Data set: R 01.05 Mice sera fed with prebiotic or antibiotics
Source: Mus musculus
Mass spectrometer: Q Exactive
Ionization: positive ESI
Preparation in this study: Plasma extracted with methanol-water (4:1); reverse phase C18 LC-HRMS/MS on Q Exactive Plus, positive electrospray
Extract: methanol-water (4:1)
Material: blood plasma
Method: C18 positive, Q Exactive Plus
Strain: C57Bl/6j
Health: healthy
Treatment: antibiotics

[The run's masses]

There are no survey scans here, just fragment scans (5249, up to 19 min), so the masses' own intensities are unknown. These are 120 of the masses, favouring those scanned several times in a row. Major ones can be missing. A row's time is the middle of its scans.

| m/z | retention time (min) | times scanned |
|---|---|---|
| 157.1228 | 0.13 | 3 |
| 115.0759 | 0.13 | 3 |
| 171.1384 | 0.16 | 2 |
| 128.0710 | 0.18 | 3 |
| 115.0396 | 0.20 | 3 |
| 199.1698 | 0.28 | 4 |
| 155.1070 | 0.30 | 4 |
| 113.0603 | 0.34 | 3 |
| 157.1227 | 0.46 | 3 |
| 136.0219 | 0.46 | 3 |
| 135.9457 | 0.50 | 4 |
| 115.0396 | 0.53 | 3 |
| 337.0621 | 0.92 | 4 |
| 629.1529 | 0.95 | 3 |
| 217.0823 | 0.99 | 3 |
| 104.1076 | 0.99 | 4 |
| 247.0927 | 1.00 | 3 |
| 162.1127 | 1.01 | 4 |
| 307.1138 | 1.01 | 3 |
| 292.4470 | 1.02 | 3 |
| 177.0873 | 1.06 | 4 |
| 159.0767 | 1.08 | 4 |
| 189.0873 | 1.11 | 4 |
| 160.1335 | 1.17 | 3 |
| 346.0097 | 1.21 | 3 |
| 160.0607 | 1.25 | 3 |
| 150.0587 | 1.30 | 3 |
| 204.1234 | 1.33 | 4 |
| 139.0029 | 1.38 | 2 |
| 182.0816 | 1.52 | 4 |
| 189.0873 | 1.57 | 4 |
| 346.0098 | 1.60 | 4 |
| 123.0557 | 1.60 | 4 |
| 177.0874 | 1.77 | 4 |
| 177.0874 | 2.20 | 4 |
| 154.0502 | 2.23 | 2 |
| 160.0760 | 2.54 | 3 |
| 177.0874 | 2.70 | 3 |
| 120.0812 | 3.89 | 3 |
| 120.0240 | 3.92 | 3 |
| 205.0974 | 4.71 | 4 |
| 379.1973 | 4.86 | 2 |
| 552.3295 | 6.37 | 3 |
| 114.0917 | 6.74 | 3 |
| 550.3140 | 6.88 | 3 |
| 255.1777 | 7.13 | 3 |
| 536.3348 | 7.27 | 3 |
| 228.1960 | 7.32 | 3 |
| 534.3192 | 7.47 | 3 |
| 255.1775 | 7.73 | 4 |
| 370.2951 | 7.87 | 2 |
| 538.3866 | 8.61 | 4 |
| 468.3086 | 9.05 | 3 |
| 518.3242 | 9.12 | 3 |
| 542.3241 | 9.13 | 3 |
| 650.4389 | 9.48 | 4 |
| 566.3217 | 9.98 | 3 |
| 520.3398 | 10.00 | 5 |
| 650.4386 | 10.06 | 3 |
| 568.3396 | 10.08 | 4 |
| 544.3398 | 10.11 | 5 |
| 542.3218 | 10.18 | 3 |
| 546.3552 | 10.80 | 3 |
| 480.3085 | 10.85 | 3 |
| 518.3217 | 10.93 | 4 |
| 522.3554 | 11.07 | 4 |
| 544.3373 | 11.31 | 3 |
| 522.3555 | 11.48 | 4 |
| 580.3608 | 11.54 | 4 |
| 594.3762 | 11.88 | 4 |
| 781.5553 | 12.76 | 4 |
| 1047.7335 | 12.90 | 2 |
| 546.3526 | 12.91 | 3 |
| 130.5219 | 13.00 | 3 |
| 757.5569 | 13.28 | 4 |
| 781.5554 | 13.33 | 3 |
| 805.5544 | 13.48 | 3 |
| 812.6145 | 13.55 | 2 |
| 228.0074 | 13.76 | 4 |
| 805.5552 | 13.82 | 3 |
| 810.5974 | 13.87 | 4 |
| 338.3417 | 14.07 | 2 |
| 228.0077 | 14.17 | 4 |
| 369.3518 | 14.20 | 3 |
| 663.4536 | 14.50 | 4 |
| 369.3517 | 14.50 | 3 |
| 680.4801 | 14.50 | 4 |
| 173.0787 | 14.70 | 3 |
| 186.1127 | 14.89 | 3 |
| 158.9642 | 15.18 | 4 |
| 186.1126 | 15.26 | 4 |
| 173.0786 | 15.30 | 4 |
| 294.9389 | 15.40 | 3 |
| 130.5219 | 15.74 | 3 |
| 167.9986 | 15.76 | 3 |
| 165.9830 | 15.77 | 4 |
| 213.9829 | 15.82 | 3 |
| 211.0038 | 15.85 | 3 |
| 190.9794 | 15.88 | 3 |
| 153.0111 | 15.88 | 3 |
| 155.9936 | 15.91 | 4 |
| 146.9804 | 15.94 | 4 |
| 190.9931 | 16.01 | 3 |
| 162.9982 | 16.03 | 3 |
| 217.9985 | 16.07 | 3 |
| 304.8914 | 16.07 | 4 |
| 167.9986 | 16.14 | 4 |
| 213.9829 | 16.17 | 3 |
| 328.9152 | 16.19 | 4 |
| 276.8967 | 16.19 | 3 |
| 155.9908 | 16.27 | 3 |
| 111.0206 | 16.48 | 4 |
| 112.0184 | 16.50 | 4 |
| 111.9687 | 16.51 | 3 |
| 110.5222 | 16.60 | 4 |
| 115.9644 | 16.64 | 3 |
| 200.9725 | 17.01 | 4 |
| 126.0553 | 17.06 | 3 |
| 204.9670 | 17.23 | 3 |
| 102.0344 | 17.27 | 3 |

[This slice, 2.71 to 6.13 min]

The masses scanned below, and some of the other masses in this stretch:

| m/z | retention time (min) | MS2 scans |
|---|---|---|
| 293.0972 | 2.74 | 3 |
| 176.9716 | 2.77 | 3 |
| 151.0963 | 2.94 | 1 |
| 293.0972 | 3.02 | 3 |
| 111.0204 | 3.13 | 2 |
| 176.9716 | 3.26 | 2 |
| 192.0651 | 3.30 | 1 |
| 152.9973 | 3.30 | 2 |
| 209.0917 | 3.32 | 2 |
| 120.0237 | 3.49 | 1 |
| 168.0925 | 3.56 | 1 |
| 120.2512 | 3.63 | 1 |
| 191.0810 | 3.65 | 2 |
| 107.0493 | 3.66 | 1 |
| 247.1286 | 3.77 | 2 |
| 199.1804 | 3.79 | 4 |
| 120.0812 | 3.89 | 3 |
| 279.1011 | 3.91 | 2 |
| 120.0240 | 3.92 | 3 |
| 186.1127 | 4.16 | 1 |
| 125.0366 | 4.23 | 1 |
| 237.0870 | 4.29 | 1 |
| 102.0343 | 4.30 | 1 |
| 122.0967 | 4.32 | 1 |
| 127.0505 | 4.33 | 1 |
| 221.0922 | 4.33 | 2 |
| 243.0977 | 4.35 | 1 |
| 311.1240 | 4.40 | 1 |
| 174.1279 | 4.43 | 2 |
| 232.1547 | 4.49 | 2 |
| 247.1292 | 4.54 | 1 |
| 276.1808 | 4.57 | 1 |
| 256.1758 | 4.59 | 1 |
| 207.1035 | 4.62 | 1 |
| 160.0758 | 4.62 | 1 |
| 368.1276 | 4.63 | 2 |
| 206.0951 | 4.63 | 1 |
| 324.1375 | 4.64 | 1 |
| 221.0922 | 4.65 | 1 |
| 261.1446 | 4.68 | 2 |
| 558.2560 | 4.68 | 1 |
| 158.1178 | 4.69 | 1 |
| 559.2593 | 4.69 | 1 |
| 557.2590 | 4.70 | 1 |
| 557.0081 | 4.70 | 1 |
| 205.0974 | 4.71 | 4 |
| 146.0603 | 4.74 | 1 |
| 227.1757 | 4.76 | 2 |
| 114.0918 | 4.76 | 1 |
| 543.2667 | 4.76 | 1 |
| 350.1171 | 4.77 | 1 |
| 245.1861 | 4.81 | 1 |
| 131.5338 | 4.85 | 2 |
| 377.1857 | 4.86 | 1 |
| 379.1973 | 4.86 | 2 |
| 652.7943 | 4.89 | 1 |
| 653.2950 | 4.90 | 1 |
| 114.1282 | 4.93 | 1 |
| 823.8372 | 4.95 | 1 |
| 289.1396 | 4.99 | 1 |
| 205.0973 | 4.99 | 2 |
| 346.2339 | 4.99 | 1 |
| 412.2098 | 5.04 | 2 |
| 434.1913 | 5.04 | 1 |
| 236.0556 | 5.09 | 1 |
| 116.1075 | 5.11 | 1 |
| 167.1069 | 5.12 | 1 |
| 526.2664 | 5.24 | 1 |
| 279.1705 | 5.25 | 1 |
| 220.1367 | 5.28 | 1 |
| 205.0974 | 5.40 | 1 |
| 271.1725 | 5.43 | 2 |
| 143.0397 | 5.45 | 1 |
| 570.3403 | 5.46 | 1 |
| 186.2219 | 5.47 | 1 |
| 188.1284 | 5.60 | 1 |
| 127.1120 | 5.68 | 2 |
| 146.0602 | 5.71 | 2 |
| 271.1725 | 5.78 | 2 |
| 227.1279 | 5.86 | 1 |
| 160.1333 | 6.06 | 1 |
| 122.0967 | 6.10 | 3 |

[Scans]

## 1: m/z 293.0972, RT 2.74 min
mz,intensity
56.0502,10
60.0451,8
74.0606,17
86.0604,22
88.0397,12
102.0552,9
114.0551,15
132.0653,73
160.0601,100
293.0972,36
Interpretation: C10H16N2O8, seen as [M+H]+; assigned to EDTA, O=C(O)CN(CCN(CC(=O)O)CC(=O)O)CC(=O)O. Class: Carboxylic acids and derivatives.
Chance of each structure for C10H16N2O8 [M+H]+:
- 94% EDTA, O=C(O)CN(CCN(CC(=O)O)CC(=O)O)CC(=O)O
- 6% other
Peaks:
- m/z 56.0502 C3H6N+
- m/z 60.0451 C2H6NO+
- m/z 74.0606 C3H8NO+
- m/z 86.0604 C4H8NO+
- m/z 88.0397 C3H6NO2+
- m/z 102.0552 C4H8NO2+
- m/z 114.0551 C5H8NO2+
- m/z 132.0653 C5H10NO3+
- m/z 293.0972 C10H17N2O8+ (precursor)

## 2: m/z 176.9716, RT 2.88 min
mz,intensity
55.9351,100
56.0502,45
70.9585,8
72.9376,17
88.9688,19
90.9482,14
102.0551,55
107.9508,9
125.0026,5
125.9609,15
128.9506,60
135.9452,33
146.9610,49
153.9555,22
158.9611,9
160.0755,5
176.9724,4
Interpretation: Reads as iron adduct ion (FeC3H7NO4+). This scan alone may not settle the call.

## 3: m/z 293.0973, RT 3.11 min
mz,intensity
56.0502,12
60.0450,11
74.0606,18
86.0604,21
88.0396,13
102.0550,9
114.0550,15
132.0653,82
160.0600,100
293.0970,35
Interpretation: C10H16N2O8, seen as [M+H]+; assigned to EDTA, O=C(O)CN(CCN(CC(=O)O)CC(=O)O)CC(=O)O. Class: Carboxylic acids and derivatives.
Chance of each structure for C10H16N2O8 [M+H]+:
- 94% EDTA, O=C(O)CN(CCN(CC(=O)O)CC(=O)O)CC(=O)O
- 6% other
Peaks:
- m/z 56.0502 C3H6N+
- m/z 60.0450 C2H6NO+
- m/z 74.0606 C3H8NO+
- m/z 86.0604 C4H8NO+
- m/z 88.0396 C3H6NO2+
- m/z 102.0550 C4H8NO2+
- m/z 114.0550 C5H8NO2+
- m/z 132.0653 C5H10NO3+
- m/z 293.0970 C10H17N2O8+ (precursor)

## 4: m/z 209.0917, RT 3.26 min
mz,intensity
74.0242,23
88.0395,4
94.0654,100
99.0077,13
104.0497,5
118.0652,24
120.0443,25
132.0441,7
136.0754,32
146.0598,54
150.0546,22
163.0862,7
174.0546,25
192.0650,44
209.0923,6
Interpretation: The ion is C10H13N2O3+. Another ion of the same compound would help confirm this.
Peaks:
- m/z 74.0242 C2H4NO2+
- m/z 88.0395 C3H6NO2+
- m/z 94.0654 C6H8N+
- m/z 99.0077 C4H3O3+
- m/z 104.0497 C7H6N+
- m/z 118.0652 C8H8N+ (C2H5NO3 lost)
- m/z 120.0443 C7H6NO+ (C3H7NO2 lost)
- m/z 132.0441 C8H6NO+ (C2H7NO2 lost)
- m/z 136.0754 C8H10NO+ (C2H3NO2 lost)
- m/z 146.0598 C9H8NO+ (CH5NO2 lost)
- m/z 209.0923 C10H13N2O3+ (precursor)

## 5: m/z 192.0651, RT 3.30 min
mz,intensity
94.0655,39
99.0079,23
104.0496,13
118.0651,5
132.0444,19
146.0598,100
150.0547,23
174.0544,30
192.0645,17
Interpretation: Likely formula C10H9NO3 ([M+H]+, ion C10H10NO3+).
Peaks:
- m/z 94.0655 C6H8N+ (C4H2O3 lost)
- m/z 99.0079 C4H3O3+ (C6H7N lost)
- m/z 104.0496 C7H6N+ (C3H4O3 lost)
- m/z 118.0651 C8H8N+ (C2H2O3 lost)
- m/z 132.0444 C8H6NO+ (C2H4O2 lost)
- m/z 146.0598 C9H8NO+ (CH2O2 lost)
- m/z 150.0547 C8H8NO2+ (C2H2O lost)
- m/z 192.0645 C10H10NO3+ (precursor)

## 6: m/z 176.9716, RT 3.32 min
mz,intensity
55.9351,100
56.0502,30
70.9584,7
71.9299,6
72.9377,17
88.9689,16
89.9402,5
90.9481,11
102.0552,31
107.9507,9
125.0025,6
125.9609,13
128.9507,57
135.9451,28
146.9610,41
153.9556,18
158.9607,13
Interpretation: Reads as inorganic or metal-containing ion.

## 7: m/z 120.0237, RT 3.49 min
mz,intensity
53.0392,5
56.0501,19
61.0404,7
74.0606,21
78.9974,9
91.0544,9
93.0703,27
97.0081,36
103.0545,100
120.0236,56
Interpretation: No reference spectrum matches. No confident formula.

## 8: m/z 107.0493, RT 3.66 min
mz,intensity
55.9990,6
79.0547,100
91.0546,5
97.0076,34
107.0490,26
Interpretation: The ion is C7H7O+.
Peaks:
- m/z 79.0547 C6H7+ (CO lost)
- m/z 107.0490 C7H7O+ (precursor)

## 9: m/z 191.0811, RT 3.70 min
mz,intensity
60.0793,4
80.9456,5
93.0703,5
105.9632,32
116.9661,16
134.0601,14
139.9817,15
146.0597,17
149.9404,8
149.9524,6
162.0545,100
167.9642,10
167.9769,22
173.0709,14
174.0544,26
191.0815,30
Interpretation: The ion is C10H11N2O2+. This scan alone may not settle the call.

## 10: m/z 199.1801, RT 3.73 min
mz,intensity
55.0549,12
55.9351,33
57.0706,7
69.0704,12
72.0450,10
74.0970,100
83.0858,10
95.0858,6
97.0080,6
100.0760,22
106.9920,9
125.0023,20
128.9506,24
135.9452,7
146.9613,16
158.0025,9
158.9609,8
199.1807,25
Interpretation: Ion formula probably C11H23N2O+.
Chance of each structure for C11H22N2O [M+H]+:
- 35% 3-cyclohexyl-1,1-diethylurea, CCN(CC)C(=O)NC1CCCCC1
- 65% other
Peaks:
- m/z 55.0549 C4H7+
- m/z 57.0706 C4H9+
- m/z 69.0704 C5H9+
- m/z 72.0450 C3H6NO+
- m/z 74.0970 C4H12N+
- m/z 83.0858 C6H11+
- m/z 95.0858 C7H11+
- m/z 100.0760 C5H10NO+ (C6H13N lost)
- m/z 199.1807 C11H23N2O+ (precursor)

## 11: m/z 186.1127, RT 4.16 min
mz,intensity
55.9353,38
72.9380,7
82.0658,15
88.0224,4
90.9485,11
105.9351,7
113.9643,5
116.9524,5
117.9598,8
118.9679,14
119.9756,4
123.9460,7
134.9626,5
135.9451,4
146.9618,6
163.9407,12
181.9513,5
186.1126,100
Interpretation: Ion formula probably C9H16NO3+. Another ion of the same compound would help confirm this.

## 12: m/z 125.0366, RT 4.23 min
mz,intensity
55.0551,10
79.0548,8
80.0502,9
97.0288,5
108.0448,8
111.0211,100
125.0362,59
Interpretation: [M+H]+ of C3H9O3P; best candidate, uncertain: Dimethyl methylphosphonate, COP(C)(=O)OC.
Chance of each structure for C3H9O3P [M+H]+:
- 58% Dimethyl methylphosphonate, COP(C)(=O)OC
- 42% other
Peaks:
- m/z 111.0211 C2H8O3P+ (CH2 lost)
- m/z 125.0362 C3H10O3P+ (precursor)

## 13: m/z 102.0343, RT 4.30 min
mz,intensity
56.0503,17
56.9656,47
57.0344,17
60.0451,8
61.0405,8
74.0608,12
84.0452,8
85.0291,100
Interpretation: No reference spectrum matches. No confident formula.

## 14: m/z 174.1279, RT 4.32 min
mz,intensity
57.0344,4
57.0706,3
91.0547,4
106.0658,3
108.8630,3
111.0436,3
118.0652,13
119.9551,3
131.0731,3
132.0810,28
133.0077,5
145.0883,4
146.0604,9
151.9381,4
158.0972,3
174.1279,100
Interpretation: Likely 2,2,4-Trimethyl-1,2-dihydroquinoline, CC1=CC(C)(C)Nc2ccccc21 or a close isomer (C12H15N, [M+H]+).
Chance of each structure for C12H15N [M+H]+:
- 36% 2,2,4-Trimethyl-1,2-dihydroquinoline, CC1=CC(C)(C)Nc2ccccc21
- 64% other
Peaks:
- m/z 57.0706 C4H9+
- m/z 91.0547 C7H7+ (C5H9N lost)
- m/z 106.0658 C7H8N+ (C5H8 lost)
- m/z 118.0652 C8H8N+ (C4H8 lost)
- m/z 131.0731 C9H9N+•
- m/z 132.0810 C9H10N+ (C3H6 lost)
- m/z 145.0883 C10H11N+•
- m/z 158.0972 C11H12N+ (CH4 lost)
- m/z 174.1279 C12H16N+ (precursor)

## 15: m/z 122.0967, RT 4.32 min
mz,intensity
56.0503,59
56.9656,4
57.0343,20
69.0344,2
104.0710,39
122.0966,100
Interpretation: [M+H]+ of C8H11N; best candidate, uncertain: Phenethylamine, NCCc1ccccc1. Class: Benzene and substituted derivatives.
Chance of each structure for C8H11N [M+H]+:
- 53% Phenethylamine, NCCc1ccccc1
- 47% other
Peaks:
- m/z 56.0503 C3H6N+ (C5H6 lost)
- m/z 122.0966 C8H12N+ (precursor)

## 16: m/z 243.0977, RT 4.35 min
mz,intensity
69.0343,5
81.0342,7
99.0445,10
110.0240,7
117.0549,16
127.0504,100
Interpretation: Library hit: Thymidine; C10H14N2O5; [M+H]+; C1C(O)C(CO)OC1n1cc(C)c(=O)[nH]c1=O. Belongs to Pyrimidine nucleosides.
Peaks:
- m/z 69.0343 C4H5O+
- m/z 81.0342 C5H5O+
- m/z 99.0445 C5H7O2+
- m/z 110.0240 C5H4NO2+
- m/z 117.0549 C5H9O3+ (piece *C1CC(O)C(CO)O1)
- m/z 127.0504 C5H7N2O2+ (piece *n1cc(C)c(=O)[nH]c1=O)

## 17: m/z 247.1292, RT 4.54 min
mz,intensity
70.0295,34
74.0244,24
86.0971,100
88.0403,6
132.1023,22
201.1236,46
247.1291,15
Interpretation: Likely formula C10H18N2O5 ([M+H]+, ion C10H19N2O5+).
Chance of each structure for C10H18N2O5 [M+H]+:
- 43% beta-Aspartylleucine, CC(C)CC(NC(=O)CC(N)C(=O)O)C(=O)O
- 3% Asp-Ile, CCC(C)C(NC(=O)C(N)CC(=O)O)C(=O)O
- 54% other
Peaks:
- m/z 70.0295 C3H4NO+
- m/z 74.0244 C2H4NO2+
- m/z 86.0971 C5H12N+
- m/z 88.0403 C3H6NO2+
- m/z 132.1023 C6H14NO2+
- m/z 201.1236 C9H17N2O3+ (CH2O2 lost)
- m/z 247.1291 C10H19N2O5+ (precursor)

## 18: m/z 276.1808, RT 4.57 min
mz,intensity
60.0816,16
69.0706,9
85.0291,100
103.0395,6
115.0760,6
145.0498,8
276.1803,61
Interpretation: acylcarnitine; CAR 6:0;O; C13H25NO5; [M+H]+.
Peaks:
- m/z 60.0816 C3H10N+
- m/z 69.0706 C5H9+
- m/z 85.0291 C4H5O2+
- m/z 103.0395 C4H7O3+
- m/z 115.0760 C6H11O2+
- m/z 145.0498 C6H9O4+
- m/z 276.1803 C13H26NO5+ (precursor)

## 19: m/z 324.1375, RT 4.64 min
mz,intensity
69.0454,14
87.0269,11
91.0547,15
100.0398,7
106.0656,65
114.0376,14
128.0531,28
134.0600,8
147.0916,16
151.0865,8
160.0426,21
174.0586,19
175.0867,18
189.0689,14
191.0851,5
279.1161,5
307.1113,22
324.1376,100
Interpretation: The ion is C15H22N3O3S+. Class: Carboxylic acids and derivatives.
Peaks:
- m/z 69.0454 C3H5N2+
- m/z 87.0269 C4H7S+
- m/z 91.0547 C7H7+
- m/z 100.0398 C4H6NO2+
- m/z 106.0656 C7H8N+
- m/z 114.0376 C5H8NS+
- m/z 128.0531 C6H10NS+
- m/z 134.0600 C8H8NO+
- m/z 147.0916 C9H11N2+
- m/z 151.0865 C8H11N2O+
- m/z 160.0426 C6H10NO2S+
- m/z 174.0586 C7H12NO2S+
- m/z 175.0867 C10H11N2O+
- m/z 191.0851 C7H15N2O2S+
- m/z 307.1113 C15H19N2O3S+ (NH3 lost)
- m/z 324.1376 C15H22N3O3S+ (precursor)

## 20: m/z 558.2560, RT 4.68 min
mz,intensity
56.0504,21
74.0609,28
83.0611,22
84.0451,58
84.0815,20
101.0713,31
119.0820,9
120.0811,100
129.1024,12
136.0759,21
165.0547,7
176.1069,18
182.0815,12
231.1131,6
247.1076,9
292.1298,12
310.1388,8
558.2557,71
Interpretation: Likely formula C27H35N5O8 ([M+H]+, ion C27H36N5O8+).
Chance of each structure for C27H35N5O8 [M+H]+:
- 12% CC(O)C(NC(=O)C(N)Cc1ccccc1)C(=O)NC(CCC(N)=O)C(=O)NC(Cc1ccc(O)cc1)C(=O)O (in silico)
- 88% other
Peaks:
- m/z 56.0504 C3H6N+
- m/z 74.0609 C3H8NO+
- m/z 83.0611 C4H7N2+
- m/z 84.0451 C4H6NO+
- m/z 84.0815 C5H10N+
- m/z 101.0713 C4H9N2O+
- m/z 119.0820 C4H11N2O2+
- m/z 120.0811 C8H10N+
- m/z 129.1024 C6H13N2O+
- m/z 136.0759 C8H10NO+
- m/z 165.0547 C9H9O3+
- m/z 176.1069 C11H14NO+
- m/z 182.0815 C9H12NO3+
- m/z 231.1131 C13H15N2O2+
- m/z 292.1298 C14H18N3O4+
- m/z 558.2557 C27H36N5O8+ (precursor)

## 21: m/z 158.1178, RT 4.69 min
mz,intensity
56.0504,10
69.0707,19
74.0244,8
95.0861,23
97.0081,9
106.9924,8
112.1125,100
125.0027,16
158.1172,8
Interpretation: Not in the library, but it fragments like cycloleucine (NC1(C(=O)O)CCCC1) offset by +28.0313 = +C2H4. (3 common, 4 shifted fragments) So [M+H]+ of C8H15NO2. The scaffold is a hypothesis.
Peaks:
- m/z 56.0504 C3H6N+
- m/z 69.0707 C5H9+ (C3H7NO2 lost)
- m/z 95.0861 C7H11+ (CH5NO2 lost)
- m/z 112.1125 C7H14N+ (CH2O2 lost)
- m/z 158.1172 C8H16NO2+ (precursor)

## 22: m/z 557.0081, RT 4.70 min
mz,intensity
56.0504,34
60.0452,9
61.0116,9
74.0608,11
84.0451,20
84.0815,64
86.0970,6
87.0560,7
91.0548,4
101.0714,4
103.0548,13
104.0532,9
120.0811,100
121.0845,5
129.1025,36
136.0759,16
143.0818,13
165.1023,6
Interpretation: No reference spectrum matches. No confident formula.

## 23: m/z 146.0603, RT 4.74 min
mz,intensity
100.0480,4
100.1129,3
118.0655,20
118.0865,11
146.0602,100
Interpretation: The ion is C9H8NO+. May be an in-source fragment.
Peaks:
- m/z 118.0655 C8H8N+ (CO lost)
- m/z 146.0602 C9H8NO+ (precursor)

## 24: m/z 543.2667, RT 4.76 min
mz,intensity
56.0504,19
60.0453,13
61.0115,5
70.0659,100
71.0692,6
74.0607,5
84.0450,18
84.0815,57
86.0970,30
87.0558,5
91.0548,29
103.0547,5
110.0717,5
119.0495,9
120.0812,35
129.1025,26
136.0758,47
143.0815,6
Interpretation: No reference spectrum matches. Tentative formulas, best first: C24H39N4O10+, score 0.10.

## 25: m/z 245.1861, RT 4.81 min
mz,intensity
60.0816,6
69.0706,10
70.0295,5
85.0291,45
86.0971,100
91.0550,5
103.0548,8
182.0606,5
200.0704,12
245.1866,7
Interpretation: The ion is C12H25N2O3+.
Peaks:
- m/z 60.0816 C3H10N+
- m/z 69.0706 C5H9+
- m/z 70.0295 C3H4NO+
- m/z 85.0291 C4H5O2+
- m/z 86.0971 C5H12N+
- m/z 91.0550 C7H7+
- m/z 103.0548 C8H7+
- m/z 245.1866 C12H25N2O3+ (precursor)

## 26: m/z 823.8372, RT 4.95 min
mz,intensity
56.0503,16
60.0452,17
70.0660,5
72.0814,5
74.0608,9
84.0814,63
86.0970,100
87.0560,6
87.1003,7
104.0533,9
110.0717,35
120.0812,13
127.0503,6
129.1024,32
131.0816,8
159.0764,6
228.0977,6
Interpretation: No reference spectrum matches. No confident formula.

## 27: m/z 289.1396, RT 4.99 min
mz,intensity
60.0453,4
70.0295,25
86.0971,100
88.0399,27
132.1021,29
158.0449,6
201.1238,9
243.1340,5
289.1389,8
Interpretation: Likely formula C12H20N2O6 ([M+H]+, ion C12H21N2O6+). Class: Carboxylic acids and derivatives.
Peaks:
- m/z 60.0453 C2H6NO+
- m/z 70.0295 C3H4NO+
- m/z 86.0971 C5H12N+
- m/z 88.0399 C3H6NO2+
- m/z 132.1021 C6H14NO2+
- m/z 158.0449 C6H8NO4+
- m/z 201.1238 C9H17N2O3+ (C3H4O3 lost)
- m/z 243.1340 C11H19N2O4+ (CH2O2 lost)
- m/z 289.1389 C12H21N2O6+ (precursor)

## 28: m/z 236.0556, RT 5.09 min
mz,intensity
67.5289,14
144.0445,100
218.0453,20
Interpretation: Likely formula C11H9NO5 ([M+H]+, ion C11H10NO5+).
Peaks:
- m/z 144.0445 C9H6NO+ (C2H4O4 lost)
- m/z 218.0453 C11H8NO4+ (H2O lost)

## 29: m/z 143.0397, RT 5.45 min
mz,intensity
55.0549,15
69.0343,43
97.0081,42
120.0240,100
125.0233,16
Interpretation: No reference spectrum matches. No confident formula.

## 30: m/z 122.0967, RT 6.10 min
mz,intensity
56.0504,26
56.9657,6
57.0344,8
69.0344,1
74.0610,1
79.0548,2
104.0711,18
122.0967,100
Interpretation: [M+H]+ of C8H11N; best candidate, uncertain: Phenethylamine, NCCc1ccccc1.

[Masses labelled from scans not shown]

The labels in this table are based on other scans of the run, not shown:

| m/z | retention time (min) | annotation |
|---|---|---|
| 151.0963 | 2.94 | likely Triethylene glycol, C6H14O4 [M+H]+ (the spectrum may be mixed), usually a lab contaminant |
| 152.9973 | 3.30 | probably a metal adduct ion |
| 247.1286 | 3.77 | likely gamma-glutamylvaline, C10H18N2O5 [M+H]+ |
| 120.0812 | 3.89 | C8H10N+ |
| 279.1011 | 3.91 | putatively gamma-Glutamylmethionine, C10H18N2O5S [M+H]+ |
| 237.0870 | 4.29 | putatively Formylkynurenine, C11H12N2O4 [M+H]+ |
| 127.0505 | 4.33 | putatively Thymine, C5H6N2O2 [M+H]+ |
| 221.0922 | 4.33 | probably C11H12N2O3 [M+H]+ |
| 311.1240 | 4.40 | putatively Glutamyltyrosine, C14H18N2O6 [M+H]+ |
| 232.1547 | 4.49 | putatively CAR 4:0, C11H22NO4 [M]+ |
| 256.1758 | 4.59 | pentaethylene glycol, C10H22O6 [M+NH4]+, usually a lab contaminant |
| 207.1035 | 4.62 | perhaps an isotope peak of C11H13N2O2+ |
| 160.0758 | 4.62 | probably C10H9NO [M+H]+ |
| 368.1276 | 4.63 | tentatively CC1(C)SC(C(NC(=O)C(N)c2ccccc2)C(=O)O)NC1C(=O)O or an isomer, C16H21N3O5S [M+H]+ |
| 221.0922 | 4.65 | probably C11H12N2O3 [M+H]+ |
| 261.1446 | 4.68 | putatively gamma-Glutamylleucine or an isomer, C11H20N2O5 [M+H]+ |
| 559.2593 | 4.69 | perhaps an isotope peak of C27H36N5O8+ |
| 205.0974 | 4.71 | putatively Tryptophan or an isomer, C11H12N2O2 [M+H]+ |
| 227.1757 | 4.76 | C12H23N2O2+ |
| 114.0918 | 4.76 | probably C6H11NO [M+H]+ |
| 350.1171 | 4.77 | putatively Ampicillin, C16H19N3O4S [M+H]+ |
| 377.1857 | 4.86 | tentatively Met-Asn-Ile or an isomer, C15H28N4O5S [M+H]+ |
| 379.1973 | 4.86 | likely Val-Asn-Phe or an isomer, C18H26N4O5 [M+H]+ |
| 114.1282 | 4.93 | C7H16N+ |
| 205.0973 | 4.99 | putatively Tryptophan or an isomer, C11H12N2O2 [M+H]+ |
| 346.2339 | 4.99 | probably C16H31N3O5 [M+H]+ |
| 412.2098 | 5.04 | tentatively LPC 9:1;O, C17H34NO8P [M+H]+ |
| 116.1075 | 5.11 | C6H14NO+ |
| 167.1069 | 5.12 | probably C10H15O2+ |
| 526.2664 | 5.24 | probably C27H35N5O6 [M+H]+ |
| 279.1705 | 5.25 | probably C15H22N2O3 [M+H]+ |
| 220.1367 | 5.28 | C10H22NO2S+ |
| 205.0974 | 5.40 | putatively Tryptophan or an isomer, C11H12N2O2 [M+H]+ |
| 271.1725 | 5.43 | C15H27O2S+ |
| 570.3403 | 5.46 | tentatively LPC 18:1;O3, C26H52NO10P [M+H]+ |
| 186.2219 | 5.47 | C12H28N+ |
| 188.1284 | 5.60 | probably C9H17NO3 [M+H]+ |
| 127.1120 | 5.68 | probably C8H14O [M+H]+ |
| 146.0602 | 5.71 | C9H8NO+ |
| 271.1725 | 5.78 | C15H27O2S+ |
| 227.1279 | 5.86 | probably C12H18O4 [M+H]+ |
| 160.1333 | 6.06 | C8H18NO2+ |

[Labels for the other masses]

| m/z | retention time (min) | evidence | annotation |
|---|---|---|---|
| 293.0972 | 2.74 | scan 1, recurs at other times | EDTA, C10H16N2O8 [M+H]+, usually a lab contaminant (perhaps background, or a peak's tail) |
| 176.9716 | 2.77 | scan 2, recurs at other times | probably an iron adduct ion (perhaps background, or a peak's tail) |
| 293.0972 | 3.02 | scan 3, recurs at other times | EDTA, C10H16N2O8 [M+H]+, usually a lab contaminant (perhaps background, or a peak's tail) |
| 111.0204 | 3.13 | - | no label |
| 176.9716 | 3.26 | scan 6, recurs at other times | probably an inorganic or metal-containing ion (perhaps background, or a peak's tail) |
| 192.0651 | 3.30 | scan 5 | probably C10H9NO3 [M+H]+ |
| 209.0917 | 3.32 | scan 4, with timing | probably [M+NH4]+ of the molecule that gives 192.0651 (C10H9NO3) |
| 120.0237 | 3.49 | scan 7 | no label |
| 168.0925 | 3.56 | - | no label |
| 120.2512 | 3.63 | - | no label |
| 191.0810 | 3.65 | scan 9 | probably C10H11N2O2+ |
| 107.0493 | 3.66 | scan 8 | C7H7O+ |
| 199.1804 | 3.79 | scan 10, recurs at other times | tentatively C11H23N2O+ (perhaps background, or a peak's tail) |
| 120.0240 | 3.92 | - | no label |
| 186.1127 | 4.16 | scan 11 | tentatively C9H16NO3+ |
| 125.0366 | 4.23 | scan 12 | tentatively Dimethyl methylphosphonate, C3H9O3P [M+H]+, usually a lab contaminant |
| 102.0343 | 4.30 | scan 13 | no label |
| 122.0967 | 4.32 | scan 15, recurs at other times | tentatively Phenethylamine, C8H11N [M+H]+ (perhaps background, or a peak's tail) |
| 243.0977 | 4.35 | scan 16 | putatively Thymidine, C10H14N2O5 [M+H]+ |
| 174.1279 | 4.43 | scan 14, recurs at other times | likely 2,2,4-Trimethyl-1,2-dihydroquinoline or an isomer, C12H15N [M+H]+, usually a lab contaminant (perhaps background, or a peak's tail) |
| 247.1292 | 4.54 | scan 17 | probably C10H18N2O5 [M+H]+ |
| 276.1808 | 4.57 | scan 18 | CAR 6:0;O, C13H25NO5 [M+H]+ |
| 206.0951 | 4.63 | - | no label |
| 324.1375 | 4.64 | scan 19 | C15H22N3O3S+ |
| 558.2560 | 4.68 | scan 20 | probably C27H35N5O8 [M+H]+ |
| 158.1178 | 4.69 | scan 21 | probably C8H15NO2 [M+H]+ |
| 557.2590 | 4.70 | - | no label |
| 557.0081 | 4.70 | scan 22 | no label |
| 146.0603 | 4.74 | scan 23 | C9H8NO+ |
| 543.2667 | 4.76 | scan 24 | no label |
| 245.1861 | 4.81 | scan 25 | C12H25N2O3+ |
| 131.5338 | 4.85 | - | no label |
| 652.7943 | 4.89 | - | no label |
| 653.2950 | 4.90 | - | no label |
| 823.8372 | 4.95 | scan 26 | no label |
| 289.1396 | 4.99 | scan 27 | probably C12H20N2O6 [M+H]+ |
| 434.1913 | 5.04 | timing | probably [M+Na]+ of the molecule that gives 412.2098 (tentatively LPC 9:1;O) |
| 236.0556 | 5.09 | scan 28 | probably C11H9NO5 [M+H]+ |
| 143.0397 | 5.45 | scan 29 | no label |
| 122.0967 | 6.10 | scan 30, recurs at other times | tentatively Phenethylamine, C8H11N [M+H]+ (perhaps background, or a peak's tail) |

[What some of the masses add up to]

- At 3.30 min, 2 masses probably come from one molecule, C10H9NO3: 192.0651 [M+H]+ and 209.0917 [M+NH4]+.
- At 5.04 min, 2 masses probably come from one molecule, tentatively LPC 9:1;O (C17H34NO8P): 412.2098 [M+H]+ and 434.1913 [M+Na]+.